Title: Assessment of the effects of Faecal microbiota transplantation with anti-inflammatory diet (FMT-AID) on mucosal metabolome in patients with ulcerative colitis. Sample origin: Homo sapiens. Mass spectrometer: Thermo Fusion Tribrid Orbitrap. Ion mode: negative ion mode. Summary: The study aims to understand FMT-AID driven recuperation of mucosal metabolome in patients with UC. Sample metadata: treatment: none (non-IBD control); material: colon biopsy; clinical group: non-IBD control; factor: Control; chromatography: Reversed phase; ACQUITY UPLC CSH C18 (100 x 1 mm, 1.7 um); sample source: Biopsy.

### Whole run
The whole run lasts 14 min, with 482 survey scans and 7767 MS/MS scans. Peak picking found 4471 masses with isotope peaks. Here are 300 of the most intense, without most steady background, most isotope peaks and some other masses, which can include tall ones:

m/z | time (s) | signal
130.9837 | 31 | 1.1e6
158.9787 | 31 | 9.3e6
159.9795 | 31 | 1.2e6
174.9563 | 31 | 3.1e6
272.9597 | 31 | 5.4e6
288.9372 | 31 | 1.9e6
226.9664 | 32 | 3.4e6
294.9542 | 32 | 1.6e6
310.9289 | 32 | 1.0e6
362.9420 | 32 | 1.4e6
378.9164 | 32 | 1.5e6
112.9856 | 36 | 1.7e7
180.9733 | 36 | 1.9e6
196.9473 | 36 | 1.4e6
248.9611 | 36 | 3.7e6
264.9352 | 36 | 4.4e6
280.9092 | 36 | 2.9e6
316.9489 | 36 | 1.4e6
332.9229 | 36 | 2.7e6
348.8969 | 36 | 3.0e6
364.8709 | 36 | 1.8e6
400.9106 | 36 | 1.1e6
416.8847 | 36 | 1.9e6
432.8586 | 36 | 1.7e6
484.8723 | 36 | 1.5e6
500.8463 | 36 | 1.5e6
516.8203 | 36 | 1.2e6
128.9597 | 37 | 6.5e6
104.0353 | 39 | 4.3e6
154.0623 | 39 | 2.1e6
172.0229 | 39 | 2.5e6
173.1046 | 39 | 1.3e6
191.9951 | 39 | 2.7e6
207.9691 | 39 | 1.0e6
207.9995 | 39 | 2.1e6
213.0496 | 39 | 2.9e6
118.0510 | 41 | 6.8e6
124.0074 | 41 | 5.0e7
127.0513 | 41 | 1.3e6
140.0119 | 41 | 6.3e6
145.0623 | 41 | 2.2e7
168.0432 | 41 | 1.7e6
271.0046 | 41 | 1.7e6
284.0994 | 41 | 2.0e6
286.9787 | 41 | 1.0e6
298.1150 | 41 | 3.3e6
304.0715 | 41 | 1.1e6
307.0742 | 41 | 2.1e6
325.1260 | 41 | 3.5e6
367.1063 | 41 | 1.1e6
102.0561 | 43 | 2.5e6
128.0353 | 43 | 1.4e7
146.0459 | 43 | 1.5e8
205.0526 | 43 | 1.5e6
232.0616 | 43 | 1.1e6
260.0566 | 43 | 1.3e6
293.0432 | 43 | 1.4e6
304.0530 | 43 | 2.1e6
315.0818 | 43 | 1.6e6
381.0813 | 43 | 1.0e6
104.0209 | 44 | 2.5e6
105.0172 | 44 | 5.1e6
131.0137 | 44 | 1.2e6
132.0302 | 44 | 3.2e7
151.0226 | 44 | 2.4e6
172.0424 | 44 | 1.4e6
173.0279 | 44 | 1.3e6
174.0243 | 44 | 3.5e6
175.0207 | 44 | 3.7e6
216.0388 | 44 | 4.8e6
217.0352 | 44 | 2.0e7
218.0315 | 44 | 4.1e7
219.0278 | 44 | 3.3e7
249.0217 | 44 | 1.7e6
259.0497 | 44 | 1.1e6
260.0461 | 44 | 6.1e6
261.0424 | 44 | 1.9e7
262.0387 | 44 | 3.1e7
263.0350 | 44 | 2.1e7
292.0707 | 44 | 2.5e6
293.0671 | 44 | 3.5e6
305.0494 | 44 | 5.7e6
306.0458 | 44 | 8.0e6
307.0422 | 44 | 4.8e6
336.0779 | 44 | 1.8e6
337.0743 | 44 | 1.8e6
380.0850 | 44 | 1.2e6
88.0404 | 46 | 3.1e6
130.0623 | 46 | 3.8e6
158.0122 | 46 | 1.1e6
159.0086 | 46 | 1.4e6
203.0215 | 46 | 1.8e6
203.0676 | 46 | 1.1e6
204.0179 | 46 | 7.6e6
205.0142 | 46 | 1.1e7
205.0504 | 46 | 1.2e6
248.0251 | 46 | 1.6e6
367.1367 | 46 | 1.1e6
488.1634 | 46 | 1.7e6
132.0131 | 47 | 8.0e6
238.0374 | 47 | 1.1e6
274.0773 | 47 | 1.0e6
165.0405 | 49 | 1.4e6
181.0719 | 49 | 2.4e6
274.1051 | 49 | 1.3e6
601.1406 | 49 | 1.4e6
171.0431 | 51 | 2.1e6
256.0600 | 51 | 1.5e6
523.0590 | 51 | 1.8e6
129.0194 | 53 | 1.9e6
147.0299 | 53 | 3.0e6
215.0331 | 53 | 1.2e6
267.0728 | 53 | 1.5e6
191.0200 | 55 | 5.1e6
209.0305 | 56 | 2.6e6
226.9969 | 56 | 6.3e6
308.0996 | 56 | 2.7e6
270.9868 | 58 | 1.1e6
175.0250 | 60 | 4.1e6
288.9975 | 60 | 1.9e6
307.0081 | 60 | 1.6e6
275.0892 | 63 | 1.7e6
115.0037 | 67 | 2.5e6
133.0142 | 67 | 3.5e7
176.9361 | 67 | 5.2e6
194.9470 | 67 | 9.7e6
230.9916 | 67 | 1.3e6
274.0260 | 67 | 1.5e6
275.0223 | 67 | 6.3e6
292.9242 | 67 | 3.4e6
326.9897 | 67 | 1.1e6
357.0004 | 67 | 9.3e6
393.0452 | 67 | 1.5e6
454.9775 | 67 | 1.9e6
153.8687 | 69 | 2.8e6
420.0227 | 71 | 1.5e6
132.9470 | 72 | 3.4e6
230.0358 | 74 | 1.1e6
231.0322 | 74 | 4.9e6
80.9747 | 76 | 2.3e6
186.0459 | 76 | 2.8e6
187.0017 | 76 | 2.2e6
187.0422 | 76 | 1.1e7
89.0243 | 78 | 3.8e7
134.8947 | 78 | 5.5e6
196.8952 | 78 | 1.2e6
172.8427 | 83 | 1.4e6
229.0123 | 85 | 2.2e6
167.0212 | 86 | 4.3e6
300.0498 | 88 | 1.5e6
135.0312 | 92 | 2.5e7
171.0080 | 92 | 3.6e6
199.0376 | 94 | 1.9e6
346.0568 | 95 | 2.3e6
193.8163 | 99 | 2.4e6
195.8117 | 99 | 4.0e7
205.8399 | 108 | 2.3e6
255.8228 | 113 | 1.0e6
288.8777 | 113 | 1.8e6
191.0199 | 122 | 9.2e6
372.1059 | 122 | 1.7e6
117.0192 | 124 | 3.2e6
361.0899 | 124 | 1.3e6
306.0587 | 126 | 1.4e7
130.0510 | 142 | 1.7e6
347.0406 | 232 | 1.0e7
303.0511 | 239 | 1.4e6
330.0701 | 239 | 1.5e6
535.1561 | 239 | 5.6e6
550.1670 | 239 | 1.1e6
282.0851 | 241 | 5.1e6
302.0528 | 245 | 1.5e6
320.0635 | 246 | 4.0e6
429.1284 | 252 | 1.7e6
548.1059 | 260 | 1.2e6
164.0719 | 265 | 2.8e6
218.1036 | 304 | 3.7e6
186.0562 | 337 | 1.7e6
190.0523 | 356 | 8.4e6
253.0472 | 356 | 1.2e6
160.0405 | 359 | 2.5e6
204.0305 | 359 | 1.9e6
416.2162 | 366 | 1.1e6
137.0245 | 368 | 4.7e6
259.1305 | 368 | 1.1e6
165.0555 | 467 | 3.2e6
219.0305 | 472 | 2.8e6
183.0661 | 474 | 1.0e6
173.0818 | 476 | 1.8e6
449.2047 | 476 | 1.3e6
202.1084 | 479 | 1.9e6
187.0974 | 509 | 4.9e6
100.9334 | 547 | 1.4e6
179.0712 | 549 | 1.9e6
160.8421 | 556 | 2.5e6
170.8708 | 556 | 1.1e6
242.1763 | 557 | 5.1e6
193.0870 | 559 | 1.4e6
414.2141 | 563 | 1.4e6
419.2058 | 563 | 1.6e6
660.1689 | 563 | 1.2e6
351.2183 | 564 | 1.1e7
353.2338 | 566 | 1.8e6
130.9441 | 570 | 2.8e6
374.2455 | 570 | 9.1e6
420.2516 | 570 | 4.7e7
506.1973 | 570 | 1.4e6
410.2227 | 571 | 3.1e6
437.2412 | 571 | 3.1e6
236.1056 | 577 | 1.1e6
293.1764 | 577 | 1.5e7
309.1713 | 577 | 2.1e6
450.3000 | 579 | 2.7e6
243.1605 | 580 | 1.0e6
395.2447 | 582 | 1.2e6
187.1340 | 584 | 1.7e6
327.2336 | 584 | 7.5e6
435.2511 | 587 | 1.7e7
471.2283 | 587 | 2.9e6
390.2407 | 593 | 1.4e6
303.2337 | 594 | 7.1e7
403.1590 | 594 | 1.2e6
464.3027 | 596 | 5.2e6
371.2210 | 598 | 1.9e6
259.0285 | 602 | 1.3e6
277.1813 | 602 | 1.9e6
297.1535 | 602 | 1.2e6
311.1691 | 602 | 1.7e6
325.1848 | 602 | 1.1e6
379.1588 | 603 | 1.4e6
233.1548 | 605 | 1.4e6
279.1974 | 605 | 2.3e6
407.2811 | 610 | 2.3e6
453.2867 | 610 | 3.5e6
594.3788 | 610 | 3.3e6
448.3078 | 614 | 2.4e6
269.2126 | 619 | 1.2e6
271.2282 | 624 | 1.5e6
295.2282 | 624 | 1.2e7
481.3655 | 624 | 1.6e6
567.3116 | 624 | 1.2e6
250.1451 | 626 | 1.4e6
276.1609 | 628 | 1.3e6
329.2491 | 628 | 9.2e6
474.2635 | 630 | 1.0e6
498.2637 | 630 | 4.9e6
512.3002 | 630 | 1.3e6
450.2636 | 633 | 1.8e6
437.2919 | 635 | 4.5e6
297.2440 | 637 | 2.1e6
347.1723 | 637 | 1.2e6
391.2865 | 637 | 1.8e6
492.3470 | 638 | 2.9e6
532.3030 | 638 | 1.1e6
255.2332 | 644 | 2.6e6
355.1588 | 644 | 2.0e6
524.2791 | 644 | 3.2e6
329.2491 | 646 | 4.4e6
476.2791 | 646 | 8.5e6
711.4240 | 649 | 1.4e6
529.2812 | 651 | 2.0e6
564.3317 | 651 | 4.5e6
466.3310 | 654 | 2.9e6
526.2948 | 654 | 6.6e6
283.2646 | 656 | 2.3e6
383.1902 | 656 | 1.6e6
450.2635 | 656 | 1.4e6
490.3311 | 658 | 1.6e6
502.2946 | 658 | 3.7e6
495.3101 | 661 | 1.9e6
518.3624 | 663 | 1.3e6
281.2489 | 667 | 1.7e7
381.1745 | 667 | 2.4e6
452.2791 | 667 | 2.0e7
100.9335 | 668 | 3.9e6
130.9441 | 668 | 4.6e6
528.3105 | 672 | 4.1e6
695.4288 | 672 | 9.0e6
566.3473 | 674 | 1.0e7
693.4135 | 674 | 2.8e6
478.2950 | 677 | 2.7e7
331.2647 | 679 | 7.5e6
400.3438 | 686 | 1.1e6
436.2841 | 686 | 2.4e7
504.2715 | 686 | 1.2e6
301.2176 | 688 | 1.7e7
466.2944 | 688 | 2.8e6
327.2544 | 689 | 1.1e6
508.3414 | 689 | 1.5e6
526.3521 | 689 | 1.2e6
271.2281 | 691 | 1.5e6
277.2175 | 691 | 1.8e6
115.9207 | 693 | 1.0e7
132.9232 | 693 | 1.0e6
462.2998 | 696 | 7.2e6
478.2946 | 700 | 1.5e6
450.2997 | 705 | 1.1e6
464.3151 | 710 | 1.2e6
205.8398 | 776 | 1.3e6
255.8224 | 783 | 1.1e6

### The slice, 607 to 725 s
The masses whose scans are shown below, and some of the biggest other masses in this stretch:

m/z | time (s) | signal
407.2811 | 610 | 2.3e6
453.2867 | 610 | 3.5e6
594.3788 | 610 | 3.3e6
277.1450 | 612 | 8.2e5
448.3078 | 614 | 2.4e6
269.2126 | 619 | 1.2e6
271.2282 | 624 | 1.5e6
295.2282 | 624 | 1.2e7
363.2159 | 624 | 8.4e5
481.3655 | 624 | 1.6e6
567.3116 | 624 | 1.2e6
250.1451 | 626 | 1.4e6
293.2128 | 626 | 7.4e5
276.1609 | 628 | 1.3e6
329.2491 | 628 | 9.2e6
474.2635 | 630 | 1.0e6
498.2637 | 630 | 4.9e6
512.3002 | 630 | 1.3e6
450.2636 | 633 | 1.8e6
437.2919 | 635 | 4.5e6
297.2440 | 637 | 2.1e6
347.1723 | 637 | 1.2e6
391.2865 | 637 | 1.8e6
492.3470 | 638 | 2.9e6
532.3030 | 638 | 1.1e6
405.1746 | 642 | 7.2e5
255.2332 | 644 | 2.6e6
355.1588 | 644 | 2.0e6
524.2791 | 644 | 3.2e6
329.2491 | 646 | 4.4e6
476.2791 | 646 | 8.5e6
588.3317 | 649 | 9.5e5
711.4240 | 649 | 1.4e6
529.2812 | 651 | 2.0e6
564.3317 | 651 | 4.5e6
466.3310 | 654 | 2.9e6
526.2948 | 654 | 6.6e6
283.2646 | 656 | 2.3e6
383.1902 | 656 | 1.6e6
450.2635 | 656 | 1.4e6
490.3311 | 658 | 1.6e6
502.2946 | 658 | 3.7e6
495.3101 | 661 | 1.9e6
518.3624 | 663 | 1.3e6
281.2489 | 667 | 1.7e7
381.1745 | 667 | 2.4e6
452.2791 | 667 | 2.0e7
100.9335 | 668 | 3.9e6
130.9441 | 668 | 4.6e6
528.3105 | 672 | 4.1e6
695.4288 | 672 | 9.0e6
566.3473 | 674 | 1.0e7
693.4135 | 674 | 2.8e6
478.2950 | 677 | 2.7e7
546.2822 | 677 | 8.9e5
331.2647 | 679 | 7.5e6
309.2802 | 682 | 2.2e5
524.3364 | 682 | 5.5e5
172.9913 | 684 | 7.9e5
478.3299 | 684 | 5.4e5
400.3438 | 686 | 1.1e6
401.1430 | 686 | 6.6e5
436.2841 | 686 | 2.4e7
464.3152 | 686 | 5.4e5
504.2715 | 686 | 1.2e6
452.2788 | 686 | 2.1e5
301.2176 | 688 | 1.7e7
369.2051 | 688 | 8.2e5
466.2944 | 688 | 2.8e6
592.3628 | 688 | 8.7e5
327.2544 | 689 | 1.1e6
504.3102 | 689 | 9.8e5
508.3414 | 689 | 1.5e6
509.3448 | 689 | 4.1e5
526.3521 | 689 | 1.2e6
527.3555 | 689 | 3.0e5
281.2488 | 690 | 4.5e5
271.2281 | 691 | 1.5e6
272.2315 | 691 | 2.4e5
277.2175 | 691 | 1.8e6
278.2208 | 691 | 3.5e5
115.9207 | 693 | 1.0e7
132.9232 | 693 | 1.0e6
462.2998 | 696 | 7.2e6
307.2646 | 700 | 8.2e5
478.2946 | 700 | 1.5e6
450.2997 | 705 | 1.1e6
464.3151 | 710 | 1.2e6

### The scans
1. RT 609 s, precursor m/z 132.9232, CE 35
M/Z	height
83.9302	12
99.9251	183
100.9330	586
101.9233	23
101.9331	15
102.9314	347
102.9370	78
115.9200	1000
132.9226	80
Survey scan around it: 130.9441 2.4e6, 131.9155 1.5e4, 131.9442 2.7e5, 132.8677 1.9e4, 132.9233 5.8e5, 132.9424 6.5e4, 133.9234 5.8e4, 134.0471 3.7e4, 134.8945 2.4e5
Likely inorganic or metal-containing ion.

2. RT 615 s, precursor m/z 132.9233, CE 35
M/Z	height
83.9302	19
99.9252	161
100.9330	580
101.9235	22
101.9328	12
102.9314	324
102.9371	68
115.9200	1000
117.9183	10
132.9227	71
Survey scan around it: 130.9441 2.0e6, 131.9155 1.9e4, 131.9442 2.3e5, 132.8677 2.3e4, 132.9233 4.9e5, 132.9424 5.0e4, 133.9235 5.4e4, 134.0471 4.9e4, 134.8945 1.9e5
Likely inorganic or metal-containing ion.

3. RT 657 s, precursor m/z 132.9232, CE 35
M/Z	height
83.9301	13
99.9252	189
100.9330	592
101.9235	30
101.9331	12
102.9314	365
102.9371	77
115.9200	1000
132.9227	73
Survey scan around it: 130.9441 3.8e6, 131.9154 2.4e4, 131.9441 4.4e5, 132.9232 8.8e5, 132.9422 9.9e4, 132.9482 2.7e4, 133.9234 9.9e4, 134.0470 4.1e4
Likely inorganic or metal-containing ion.

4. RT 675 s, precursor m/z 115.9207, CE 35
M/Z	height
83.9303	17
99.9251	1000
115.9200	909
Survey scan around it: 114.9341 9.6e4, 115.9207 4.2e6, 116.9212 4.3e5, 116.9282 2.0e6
Likely inorganic or metal-containing ion. A better scan would help confirm this.

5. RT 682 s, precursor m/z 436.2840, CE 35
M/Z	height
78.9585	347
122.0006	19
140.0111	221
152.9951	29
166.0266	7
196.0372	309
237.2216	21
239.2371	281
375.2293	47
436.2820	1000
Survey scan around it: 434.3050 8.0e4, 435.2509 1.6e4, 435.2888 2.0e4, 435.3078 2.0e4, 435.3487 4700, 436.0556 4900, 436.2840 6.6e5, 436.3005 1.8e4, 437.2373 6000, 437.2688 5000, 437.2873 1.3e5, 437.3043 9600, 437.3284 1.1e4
The ion is C21H43NO6P-.
Peak formulas, by exact mass: 78.9585 O3P- | 122.0006 C2H5NO3P- | 140.0111 C2H7NO4P- | 152.9951 C3H6O5P- | 196.0372 C5H11NO5P- | 237.2216 C16H29O- | 239.2371 C16H31O- | 375.2293 C19H36O5P- (loss of C2H7NO) | 436.2820 precursor

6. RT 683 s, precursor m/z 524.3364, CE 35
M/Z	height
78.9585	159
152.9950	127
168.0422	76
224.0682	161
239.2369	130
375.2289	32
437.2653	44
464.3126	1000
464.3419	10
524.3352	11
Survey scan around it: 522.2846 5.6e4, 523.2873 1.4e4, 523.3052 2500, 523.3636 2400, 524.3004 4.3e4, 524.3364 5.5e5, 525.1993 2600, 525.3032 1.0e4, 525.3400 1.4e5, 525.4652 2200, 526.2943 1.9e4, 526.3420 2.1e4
The ion is C25H51NO8P-.
Peak formulas, by exact mass: 78.9585 O3P- | 152.9950 C3H6O5P- | 168.0422 C4H11NO4P- | 224.0682 C7H15NO5P- | 239.2369 C16H31O- | 437.2653 C21H42O7P- (loss of C4H9NO) | 464.3126 C23H47NO6P- (loss of C2H4O2) | 524.3352 precursor

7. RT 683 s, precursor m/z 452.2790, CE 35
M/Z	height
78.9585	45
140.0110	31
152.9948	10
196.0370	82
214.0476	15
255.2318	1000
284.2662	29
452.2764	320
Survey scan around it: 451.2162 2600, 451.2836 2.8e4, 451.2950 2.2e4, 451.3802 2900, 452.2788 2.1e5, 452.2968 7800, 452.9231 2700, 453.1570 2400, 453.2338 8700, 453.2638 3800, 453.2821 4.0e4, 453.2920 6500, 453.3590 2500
Fragments are those of a lysophosphatidylethanolamine. Mass fits LPE 16:0, C21H44NO7P, as [M-H]-. The spectrum gives chain length, not branching or attachment site.
Peak formulas, by exact mass: 78.9585 O3P- | 196.0370 C5H11NO5P- | 255.2318 C16H31O2- | 452.2764 precursor

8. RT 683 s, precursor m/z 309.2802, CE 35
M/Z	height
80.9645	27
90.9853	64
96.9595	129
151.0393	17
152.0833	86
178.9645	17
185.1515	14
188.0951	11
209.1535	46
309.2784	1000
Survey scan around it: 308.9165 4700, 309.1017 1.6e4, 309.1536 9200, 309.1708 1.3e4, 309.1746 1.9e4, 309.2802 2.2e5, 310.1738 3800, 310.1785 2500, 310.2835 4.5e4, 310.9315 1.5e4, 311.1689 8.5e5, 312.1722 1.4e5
Ion formula probably C20H37O2-.

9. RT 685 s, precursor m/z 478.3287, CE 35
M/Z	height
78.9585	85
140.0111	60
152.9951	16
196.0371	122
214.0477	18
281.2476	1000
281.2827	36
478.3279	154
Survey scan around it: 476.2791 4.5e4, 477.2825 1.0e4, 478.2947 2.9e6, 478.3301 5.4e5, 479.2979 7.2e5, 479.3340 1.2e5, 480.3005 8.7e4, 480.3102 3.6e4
Likely the lipid LPE O-19:1 (C24H50NO6P, [M-H]-). The spectrum may be mixed.
Peak formulas, by exact mass: 78.9585 O3P- | 140.0111 C2H7NO4P- | 196.0371 C5H11NO5P- | 281.2476 C18H33O2- | 478.3279 precursor

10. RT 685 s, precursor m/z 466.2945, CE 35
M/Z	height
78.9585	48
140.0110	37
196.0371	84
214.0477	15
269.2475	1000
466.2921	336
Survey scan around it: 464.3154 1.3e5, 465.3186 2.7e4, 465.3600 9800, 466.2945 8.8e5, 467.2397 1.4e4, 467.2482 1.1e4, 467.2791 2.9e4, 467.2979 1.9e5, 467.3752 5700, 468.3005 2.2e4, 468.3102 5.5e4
LPE 17:0, C22H46NO7P, [M-H]-; lysophosphatidylethanolamine by its class-specific fragments. The spectrum gives chain length, not branching or attachment site.
Peak formulas, by exact mass: 78.9585 O3P- | 196.0371 C5H11NO5P- | 269.2475 C17H33O2- | 466.2921 precursor

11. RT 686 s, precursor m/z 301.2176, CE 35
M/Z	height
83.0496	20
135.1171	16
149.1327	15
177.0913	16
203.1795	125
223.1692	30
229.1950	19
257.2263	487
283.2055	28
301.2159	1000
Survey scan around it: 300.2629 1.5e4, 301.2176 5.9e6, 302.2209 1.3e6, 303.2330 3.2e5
[M-H]- of C20H30O2. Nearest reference: FA 20:5; the fit is partial. Double-bond position and branching are not determined.
Peak formulas, by exact mass: 83.0496 C5H7O- | 203.1795 C15H23- (loss of C5H6O2) | 257.2263 C19H29- (loss of CO2) | 283.2055 C20H27O- (loss of H2O) | 301.2159 precursor

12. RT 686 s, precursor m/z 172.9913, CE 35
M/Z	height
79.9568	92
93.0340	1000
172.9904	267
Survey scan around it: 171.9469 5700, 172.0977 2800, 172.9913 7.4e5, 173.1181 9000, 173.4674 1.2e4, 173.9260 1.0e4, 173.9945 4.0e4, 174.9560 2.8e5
Tentatively Phenylsulfate, O=S(=O)(O)Oc1ccccc1 or a related isomer (C6H6O4S, [M-H]-).
Peak formulas, by exact mass: 93.0340 C6H5O- (loss of SO3) | 172.9904 precursor
Possible structures for C6H6O4S [M-H]- (probability): Phenylsulfate, O=S(=O)(O)Oc1ccccc1 0.45 | other 0.55

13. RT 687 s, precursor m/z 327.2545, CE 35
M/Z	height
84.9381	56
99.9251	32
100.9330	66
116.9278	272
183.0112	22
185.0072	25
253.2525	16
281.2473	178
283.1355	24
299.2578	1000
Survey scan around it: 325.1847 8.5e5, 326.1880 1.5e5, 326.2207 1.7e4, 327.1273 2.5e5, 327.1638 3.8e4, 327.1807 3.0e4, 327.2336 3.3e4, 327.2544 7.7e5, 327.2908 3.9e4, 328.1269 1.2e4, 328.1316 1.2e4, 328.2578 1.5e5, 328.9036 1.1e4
The ion is C19H35O4-.
Peak formulas, by exact mass: 281.2473 C18H33O2- (loss of CH2O2) | 299.2578 C18H35O3- (loss of CO)

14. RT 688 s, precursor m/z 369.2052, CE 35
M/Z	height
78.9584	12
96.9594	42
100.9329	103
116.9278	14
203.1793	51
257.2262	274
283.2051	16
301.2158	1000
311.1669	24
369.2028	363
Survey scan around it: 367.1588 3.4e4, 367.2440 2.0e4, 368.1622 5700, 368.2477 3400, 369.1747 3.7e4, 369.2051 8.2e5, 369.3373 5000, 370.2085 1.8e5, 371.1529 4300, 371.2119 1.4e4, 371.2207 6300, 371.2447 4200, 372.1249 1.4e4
Appears at about the same time as scan 11, and the two masses fit one molecule, C20H30O2, as [M-H]- there and [M-H+HCOONa]- here. Tentatively the lipid FA 20:5 (C20H30O2, [M-H+HCOONa]-). This ion alone may not settle the call.
Peak formulas, by exact mass: 203.1793 C15H23- | 257.2262 C19H29- | 301.2158 C20H29O2- (loss of CHNaO2) | 369.2028 precursor

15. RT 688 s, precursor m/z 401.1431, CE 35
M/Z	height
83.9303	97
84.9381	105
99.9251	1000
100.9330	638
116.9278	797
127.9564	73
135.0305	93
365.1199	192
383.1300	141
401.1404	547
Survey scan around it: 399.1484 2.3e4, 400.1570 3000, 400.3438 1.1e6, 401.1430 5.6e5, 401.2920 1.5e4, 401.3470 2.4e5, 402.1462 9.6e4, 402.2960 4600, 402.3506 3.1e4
Precursor loses H2O to 383.1300, 2 H2O to 365.1199.

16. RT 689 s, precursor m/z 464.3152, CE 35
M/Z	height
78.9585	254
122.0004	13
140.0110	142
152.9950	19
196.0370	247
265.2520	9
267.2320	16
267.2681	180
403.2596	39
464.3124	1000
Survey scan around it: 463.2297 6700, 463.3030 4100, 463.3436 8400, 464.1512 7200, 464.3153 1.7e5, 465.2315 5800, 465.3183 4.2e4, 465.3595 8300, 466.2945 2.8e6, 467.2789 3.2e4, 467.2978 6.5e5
The ion is C23H47NO6P-. Likely class: Glycerophospholipids.
Peak formulas, by exact mass: 78.9585 O3P- | 122.0004 C2H5NO3P- | 140.0110 C2H7NO4P- | 152.9950 C3H6O5P- | 196.0370 C5H11NO5P- | 267.2320 C17H31O2- | 267.2681 C18H35O- | 403.2596 C21H40O5P- (loss of C2H7NO) | 464.3124 precursor

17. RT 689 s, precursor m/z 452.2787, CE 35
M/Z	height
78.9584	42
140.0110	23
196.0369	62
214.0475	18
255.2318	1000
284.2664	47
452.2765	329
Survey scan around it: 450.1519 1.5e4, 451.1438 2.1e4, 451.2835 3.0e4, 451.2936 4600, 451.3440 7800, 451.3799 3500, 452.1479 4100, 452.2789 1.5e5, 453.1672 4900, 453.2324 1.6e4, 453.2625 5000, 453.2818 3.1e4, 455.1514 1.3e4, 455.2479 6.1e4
Fragments are those of a lysophosphatidylethanolamine. Mass fits LPE 16:0, C21H44NO7P, as [M-H]-. The spectrum gives chain length, not branching or attachment site.
Peak formulas, by exact mass: 78.9584 O3P- | 196.0369 C5H11NO5P- | 255.2318 C16H31O2- | 452.2765 precursor

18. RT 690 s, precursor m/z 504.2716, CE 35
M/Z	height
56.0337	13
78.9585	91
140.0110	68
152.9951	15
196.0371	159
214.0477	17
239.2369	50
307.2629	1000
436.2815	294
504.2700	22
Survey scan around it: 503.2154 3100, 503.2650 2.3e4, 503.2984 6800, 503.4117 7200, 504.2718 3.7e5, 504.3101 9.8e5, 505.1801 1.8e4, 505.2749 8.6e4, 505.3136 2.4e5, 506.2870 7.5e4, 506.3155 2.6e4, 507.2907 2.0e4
Likely the lipid LPE O-16:1 (C21H44NO6P, [M-H+HCOONa]-). This ion alone may not settle the call. The spectrum may be mixed.
Peak formulas, by exact mass: 78.9585 O3P- | 239.2369 C16H31O- | 307.2629 C20H35O2- | 436.2815 C21H43NO6P- (loss of CHNaO2) | 504.2700 precursor

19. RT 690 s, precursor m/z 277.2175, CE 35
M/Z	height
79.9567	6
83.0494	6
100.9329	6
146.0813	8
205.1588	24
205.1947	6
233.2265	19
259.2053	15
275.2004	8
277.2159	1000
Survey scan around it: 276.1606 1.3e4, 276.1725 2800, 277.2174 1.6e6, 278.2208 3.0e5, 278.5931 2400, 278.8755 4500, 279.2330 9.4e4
C18H29O2-; most likely C18H30O2 as [M-H]-. No structure assigned.
Peak formulas, by exact mass: 83.0494 C5H7O- | 205.1588 C14H21O- (loss of C4H8O) | 205.1947 C15H25- (loss of C3H4O2) | 233.2265 C17H29- (loss of CO2) | 259.2053 C18H27O- (loss of H2O) | 277.2159 precursor

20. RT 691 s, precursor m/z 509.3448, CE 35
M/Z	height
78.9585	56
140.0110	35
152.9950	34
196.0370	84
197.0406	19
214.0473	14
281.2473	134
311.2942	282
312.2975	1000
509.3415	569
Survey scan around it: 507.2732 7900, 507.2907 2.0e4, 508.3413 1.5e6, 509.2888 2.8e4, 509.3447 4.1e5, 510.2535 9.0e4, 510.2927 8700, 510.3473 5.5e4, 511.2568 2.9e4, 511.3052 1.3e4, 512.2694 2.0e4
The ion is C25H51NO7P-. The selected precursor is its M+1 isotope peak.

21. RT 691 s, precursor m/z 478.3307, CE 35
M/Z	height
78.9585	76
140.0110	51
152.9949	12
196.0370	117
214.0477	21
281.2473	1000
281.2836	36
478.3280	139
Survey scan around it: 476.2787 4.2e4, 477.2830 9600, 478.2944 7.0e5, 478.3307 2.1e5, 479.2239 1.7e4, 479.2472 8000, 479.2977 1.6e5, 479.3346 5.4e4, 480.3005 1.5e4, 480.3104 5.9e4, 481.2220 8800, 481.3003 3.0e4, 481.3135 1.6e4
Likely the lipid LPE O-19:1 (C24H50NO6P, [M-H]-). The spectrum may be mixed.
Peak formulas, by exact mass: 78.9585 O3P- | 140.0110 C2H7NO4P- | 196.0370 C5H11NO5P- | 281.2473 C18H33O2- | 478.3280 precursor

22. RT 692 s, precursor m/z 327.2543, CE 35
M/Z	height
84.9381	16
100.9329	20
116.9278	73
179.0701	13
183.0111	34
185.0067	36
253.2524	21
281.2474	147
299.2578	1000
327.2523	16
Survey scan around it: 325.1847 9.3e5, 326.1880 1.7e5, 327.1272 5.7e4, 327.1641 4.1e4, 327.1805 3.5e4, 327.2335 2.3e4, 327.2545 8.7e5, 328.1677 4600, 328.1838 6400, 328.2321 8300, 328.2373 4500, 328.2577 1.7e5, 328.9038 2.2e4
The ion is C19H35O4-.
Peak formulas, by exact mass: 281.2474 C18H33O2- (loss of CH2O2) | 299.2578 C18H35O3- (loss of CO) | 327.2523 precursor

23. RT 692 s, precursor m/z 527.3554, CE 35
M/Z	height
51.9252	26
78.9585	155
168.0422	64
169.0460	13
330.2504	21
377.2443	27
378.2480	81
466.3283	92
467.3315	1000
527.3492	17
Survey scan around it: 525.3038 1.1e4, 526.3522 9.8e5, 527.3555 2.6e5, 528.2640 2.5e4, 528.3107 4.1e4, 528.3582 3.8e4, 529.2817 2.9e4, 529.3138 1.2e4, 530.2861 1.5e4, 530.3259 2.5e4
The ion is C25H53NO8P-. The selected precursor is its M+1 isotope peak.

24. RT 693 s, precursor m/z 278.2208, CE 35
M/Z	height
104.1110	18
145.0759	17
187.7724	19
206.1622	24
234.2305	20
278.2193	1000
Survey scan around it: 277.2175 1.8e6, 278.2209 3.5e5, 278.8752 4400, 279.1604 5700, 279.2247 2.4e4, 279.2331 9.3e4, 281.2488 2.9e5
Ion formula probably C18H29O2-. The selected precursor is its M+1 isotope peak.

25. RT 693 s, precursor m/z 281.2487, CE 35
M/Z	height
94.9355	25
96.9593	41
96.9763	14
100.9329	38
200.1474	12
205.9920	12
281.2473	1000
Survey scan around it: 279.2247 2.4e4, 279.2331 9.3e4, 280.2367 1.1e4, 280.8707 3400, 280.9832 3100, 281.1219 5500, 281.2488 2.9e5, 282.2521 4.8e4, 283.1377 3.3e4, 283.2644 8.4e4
Ion formula probably C18H33O2-. May be an in-source fragment.

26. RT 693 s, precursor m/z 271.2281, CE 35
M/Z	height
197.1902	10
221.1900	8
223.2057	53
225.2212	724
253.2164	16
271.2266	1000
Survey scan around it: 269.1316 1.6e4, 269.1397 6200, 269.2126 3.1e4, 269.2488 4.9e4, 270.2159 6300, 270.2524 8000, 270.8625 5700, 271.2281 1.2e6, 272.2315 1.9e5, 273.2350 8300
The ion is C16H31O3-.
Peak formulas, by exact mass: 223.2057 C15H27O- (loss of CH4O2) | 225.2212 C15H29O- (loss of CH2O2) | 271.2266 precursor

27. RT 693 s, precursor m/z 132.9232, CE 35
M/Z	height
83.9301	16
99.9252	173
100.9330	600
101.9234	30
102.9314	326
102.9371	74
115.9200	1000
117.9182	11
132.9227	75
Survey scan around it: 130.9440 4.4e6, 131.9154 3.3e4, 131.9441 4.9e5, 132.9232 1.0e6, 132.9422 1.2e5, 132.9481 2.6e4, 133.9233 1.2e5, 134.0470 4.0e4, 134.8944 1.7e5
Likely inorganic or metal-containing ion.

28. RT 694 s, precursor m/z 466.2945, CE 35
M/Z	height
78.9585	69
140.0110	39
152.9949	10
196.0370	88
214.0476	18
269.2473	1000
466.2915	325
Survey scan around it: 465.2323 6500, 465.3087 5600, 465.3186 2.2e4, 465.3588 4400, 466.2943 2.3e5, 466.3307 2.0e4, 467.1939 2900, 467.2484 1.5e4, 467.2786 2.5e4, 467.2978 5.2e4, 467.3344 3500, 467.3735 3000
lysophosphatidylethanolamine; LPE 17:0; C22H46NO7P; [M-H]-. Branching and the place of the chain on the backbone are not determined.
Peak formulas, by exact mass: 78.9585 O3P- | 196.0370 C5H11NO5P- | 269.2473 C17H33O2- | 466.2915 precursor

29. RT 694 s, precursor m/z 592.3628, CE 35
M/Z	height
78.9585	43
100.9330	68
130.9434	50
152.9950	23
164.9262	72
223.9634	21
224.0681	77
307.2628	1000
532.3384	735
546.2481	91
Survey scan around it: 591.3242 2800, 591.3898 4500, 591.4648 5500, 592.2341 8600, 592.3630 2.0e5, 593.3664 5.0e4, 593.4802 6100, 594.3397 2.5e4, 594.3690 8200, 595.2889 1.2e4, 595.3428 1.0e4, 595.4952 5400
Level 3: LPC 20:2 | C28H54NO7P | [M+HCOO]-. The chain is known only by its carbons and double bonds.
Peak formulas, by exact mass: 78.9585 O3P- | 224.0681 C7H15NO5P- | 307.2628 C20H35O2- | 532.3384 C27H51NO7P- (loss of C2H4O2)

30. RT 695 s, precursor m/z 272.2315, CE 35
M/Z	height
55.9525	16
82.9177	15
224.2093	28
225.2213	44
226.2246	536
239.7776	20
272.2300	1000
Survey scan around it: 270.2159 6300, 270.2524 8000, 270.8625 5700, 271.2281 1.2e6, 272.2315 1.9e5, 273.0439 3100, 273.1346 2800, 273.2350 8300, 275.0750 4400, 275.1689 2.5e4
The ion is C16H31O3-. The selected precursor is its M+1 isotope peak.

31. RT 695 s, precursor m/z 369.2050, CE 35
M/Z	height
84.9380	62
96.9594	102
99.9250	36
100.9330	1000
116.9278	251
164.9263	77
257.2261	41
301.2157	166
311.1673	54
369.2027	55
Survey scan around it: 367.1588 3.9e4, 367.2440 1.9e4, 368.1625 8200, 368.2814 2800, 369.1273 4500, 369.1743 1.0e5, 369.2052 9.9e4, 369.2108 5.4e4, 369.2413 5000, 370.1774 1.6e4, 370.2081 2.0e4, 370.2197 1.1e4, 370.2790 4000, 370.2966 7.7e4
Elutes with scan 11, and the two masses fit one molecule, C20H30O2, as [M-H]- there and [M-H+HCOONa]- here. So this ion is probably C21H30NaO4-.

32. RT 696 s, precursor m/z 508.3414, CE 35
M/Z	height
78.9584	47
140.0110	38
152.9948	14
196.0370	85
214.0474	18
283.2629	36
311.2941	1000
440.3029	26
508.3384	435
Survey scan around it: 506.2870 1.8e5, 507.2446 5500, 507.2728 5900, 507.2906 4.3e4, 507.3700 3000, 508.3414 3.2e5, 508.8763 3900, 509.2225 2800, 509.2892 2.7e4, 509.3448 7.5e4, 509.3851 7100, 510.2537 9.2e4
Lipid: LPE 20:0 (C25H52NO7P, [M-H]-).
Peak formulas, by exact mass: 78.9584 O3P- | 196.0370 C5H11NO5P- | 311.2941 C20H39O2- | 508.3384 precursor

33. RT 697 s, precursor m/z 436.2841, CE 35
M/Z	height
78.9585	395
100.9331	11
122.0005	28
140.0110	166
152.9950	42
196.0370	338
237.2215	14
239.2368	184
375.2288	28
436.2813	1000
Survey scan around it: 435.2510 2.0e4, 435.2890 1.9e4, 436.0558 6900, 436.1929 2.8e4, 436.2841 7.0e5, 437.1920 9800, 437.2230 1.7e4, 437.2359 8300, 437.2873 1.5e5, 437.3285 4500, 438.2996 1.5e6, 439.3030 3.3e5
Comes out with scan 18, and together they fit one molecule, C21H44NO6P, as [M-H+HCOONa]- there and [M-H]- here. The ion is then C21H43NO6P-.
Peak formulas, by exact mass: 78.9585 O3P- | 122.0005 C2H5NO3P- | 140.0110 C2H7NO4P- | 152.9950 C3H6O5P- | 196.0370 C5H11NO5P- | 239.2368 C16H31O- | 375.2288 C19H36O5P- (loss of C2H7NO) | 436.2813 precursor

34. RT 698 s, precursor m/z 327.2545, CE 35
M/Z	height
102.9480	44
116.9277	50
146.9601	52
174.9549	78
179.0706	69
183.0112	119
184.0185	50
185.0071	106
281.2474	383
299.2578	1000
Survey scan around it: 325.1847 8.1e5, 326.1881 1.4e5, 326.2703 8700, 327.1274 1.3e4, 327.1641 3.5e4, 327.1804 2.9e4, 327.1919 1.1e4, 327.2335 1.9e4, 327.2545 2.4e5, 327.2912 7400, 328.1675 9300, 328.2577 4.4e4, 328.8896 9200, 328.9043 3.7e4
The ion is C19H35O4-.
Peak formulas, by exact mass: 281.2474 C18H33O2- (loss of CH2O2) | 299.2578 C18H35O3- (loss of CO)

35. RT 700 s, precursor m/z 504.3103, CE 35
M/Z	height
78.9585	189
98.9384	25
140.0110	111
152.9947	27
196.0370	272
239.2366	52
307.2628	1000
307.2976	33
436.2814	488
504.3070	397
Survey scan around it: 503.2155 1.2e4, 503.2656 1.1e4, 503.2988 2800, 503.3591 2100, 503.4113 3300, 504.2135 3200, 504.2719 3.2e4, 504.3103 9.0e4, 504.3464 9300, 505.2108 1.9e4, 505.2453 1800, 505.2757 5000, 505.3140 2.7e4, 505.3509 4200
LPE 20:2, C25H48NO7P, [M-H]-; lysophosphatidylethanolamine by its class-specific fragments.
Peak formulas, by exact mass: 78.9585 O3P- | 140.0110 C2H7NO4P- | 196.0370 C5H11NO5P- | 239.2366 C16H31O- | 307.2628 C20H35O2- | 436.2814 C21H43NO6P- (loss of C4H4O) | 504.3070 precursor

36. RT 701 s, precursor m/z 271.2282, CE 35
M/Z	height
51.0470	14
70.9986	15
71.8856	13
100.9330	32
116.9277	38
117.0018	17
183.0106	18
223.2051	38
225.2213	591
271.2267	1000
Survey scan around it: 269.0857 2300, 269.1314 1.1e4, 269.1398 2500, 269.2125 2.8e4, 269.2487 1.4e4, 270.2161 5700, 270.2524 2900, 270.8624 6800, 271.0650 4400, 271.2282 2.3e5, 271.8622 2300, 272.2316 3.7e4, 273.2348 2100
The ion is C16H31O3-.
Peak formulas, by exact mass: 223.2051 C15H27O- (loss of CH4O2) | 225.2213 C15H29O- (loss of CH2O2) | 271.2267 precursor

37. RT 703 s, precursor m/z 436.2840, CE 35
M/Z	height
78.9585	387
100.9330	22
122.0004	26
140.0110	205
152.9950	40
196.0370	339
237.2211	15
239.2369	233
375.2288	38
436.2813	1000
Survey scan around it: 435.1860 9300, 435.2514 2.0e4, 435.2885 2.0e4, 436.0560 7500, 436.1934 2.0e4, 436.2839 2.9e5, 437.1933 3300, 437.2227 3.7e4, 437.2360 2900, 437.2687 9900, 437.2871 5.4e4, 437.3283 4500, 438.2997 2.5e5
This mass peaks at the same time as that of scan 18, and the two masses fit one molecule, C21H44NO6P, as [M-H+HCOONa]- there and [M-H]- here. The ion is then C21H43NO6P-.
Peak formulas, by exact mass: 78.9585 O3P- | 122.0004 C2H5NO3P- | 140.0110 C2H7NO4P- | 152.9950 C3H6O5P- | 196.0370 C5H11NO5P- | 239.2369 C16H31O- | 375.2288 C19H36O5P- (loss of C2H7NO) | 436.2813 precursor

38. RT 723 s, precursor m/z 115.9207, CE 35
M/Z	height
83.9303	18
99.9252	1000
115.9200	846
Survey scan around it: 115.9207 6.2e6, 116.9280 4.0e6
Likely inorganic or metal-containing ion. A better scan would help confirm this.

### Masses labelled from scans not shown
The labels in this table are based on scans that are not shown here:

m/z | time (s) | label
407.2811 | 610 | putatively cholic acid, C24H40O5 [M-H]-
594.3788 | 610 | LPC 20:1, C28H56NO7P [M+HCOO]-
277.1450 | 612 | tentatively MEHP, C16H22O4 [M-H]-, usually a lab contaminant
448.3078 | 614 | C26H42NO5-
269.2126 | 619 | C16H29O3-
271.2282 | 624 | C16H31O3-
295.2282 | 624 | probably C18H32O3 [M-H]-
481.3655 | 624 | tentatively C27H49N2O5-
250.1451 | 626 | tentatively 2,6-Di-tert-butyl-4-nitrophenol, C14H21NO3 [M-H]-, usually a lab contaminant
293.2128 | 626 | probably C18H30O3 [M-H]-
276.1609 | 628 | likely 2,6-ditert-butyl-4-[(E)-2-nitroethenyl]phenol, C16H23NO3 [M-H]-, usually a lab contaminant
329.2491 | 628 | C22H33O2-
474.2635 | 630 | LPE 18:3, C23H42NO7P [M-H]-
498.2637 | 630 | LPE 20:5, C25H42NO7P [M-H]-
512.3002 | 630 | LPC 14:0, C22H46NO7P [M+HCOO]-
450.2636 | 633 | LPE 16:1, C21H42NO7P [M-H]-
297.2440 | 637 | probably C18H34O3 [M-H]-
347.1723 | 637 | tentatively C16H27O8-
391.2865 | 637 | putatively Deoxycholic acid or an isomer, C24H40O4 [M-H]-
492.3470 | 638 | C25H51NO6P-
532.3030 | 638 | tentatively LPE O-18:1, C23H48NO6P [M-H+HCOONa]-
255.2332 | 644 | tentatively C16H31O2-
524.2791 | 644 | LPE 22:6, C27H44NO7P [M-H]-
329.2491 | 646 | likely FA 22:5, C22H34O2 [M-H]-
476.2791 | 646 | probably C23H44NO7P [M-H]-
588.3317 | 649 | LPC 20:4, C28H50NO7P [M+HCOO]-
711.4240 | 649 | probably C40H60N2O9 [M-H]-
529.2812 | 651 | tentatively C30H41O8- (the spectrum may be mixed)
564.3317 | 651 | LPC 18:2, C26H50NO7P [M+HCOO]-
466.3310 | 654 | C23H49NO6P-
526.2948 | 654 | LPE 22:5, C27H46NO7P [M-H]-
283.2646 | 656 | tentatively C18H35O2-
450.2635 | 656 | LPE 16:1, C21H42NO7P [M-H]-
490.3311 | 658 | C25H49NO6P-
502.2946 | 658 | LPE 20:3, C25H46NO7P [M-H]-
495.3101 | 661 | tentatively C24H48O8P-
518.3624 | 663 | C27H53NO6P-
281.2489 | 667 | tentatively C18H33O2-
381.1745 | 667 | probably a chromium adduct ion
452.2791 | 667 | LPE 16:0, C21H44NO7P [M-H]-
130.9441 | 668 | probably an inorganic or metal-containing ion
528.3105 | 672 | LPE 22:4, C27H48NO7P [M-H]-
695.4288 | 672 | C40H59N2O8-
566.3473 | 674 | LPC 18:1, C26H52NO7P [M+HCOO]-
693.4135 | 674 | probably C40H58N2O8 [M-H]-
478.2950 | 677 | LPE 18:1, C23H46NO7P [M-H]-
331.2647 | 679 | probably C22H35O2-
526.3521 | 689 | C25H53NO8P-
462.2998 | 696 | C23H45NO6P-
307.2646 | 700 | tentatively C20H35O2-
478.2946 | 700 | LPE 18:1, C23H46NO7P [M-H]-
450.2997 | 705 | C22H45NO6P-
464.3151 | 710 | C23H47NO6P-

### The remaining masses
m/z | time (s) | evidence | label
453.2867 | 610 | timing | probably [M+HCOO]- of the molecule that gives 407.2811 (putatively cholic acid)
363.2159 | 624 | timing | probably [M-H+HCOONa]- of the molecule that gives 295.2282 (C18H32O3)
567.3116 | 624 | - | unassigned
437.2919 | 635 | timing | probably [M+HCOO]- of the molecule that gives 391.2865 (putatively Deoxycholic acid or an isomer)
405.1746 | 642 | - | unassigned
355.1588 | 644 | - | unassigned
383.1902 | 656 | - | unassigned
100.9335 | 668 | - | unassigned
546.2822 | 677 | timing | probably [M-H+HCOONa]- of the molecule that gives 478.2950 (LPE 18:1)
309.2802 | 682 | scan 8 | tentatively C20H37O2-
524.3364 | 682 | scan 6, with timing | probably [M+HCOO]- of the molecule that gives 478.3299 (likely LPE O-19:1)
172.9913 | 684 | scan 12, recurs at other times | tentatively Phenylsulfate or an isomer, C6H6O4S [M-H]- (perhaps background, or a peak's tail)
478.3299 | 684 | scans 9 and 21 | likely LPE O-19:1, C24H50NO6P [M-H]- (the spectrum may be mixed)
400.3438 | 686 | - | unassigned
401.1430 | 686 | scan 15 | unassigned
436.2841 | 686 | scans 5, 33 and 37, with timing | probably [M-H]- of the molecule that gives 504.2715 (likely LPE O-16:1)
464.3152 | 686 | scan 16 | C23H47NO6P-
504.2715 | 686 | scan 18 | likely LPE O-16:1, C21H44NO6P [M-H+HCOONa]- (the spectrum may be mixed)
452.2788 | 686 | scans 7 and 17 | LPE 16:0, C21H44NO7P [M-H]-
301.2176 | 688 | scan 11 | tentatively FA 20:5 or an isomer, C20H30O2 [M-H]-
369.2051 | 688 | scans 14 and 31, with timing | probably [M-H+HCOONa]- of the molecule that gives 301.2176 (tentatively FA 20:5 or an isomer)
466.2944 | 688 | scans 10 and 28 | LPE 17:0, C22H46NO7P [M-H]-
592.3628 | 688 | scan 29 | LPC 20:2, C28H54NO7P [M+HCOO]-
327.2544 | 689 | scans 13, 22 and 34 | C19H35O4-
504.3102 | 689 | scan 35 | LPE 20:2, C25H48NO7P [M-H]-
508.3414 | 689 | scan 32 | LPE 20:0, C25H52NO7P [M-H]-
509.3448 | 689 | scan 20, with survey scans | probably an isotope peak of 508.3414
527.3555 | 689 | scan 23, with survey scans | probably an isotope peak of 526.3521
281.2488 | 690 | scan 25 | tentatively C18H33O2-
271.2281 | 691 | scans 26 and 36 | C16H31O3-
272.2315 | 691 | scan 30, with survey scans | probably an isotope peak of 271.2281
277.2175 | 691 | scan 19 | probably C18H30O2 [M-H]-
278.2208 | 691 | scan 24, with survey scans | probably an isotope peak of 277.2175
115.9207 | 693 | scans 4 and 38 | probably an inorganic or metal-containing ion
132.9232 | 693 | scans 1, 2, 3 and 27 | probably an inorganic or metal-containing ion

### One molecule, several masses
- At 610 s, 2 masses probably come from one molecule, putatively cholic acid (C24H40O5): 407.2811 [M-H]- and 453.2867 [M+HCOO]-.
- At 624 s, 2 masses probably come from one molecule, C18H32O3: 295.2282 [M-H]- and 363.2159 [M-H+HCOONa]-.
- At 637 s, 2 masses probably come from one molecule, putatively Deoxycholic acid or an isomer (C24H40O4): 391.2865 [M-H]- and 437.2919 [M+HCOO]-.
- At 677 s, 2 masses probably come from one molecule, LPE 18:1 (C23H46NO7P): 478.2950 [M-H]- and 546.2822 [M-H+HCOONa]-.
- At 684 s, 2 masses probably come from one molecule, likely LPE O-19:1 (C24H50NO6P): 478.3299 [M-H]- and 524.3364 [M+HCOO]-.
- At 686 s, 2 masses probably come from one molecule, likely LPE O-16:1 (C21H44NO6P): 504.2715 [M-H+HCOONa]- and 436.2841 [M-H]-.
- At 688 s, 2 masses probably come from one molecule, tentatively FA 20:5 or an isomer (C20H30O2): 301.2176 [M-H]- and 369.2051 [M-H+HCOONa]-.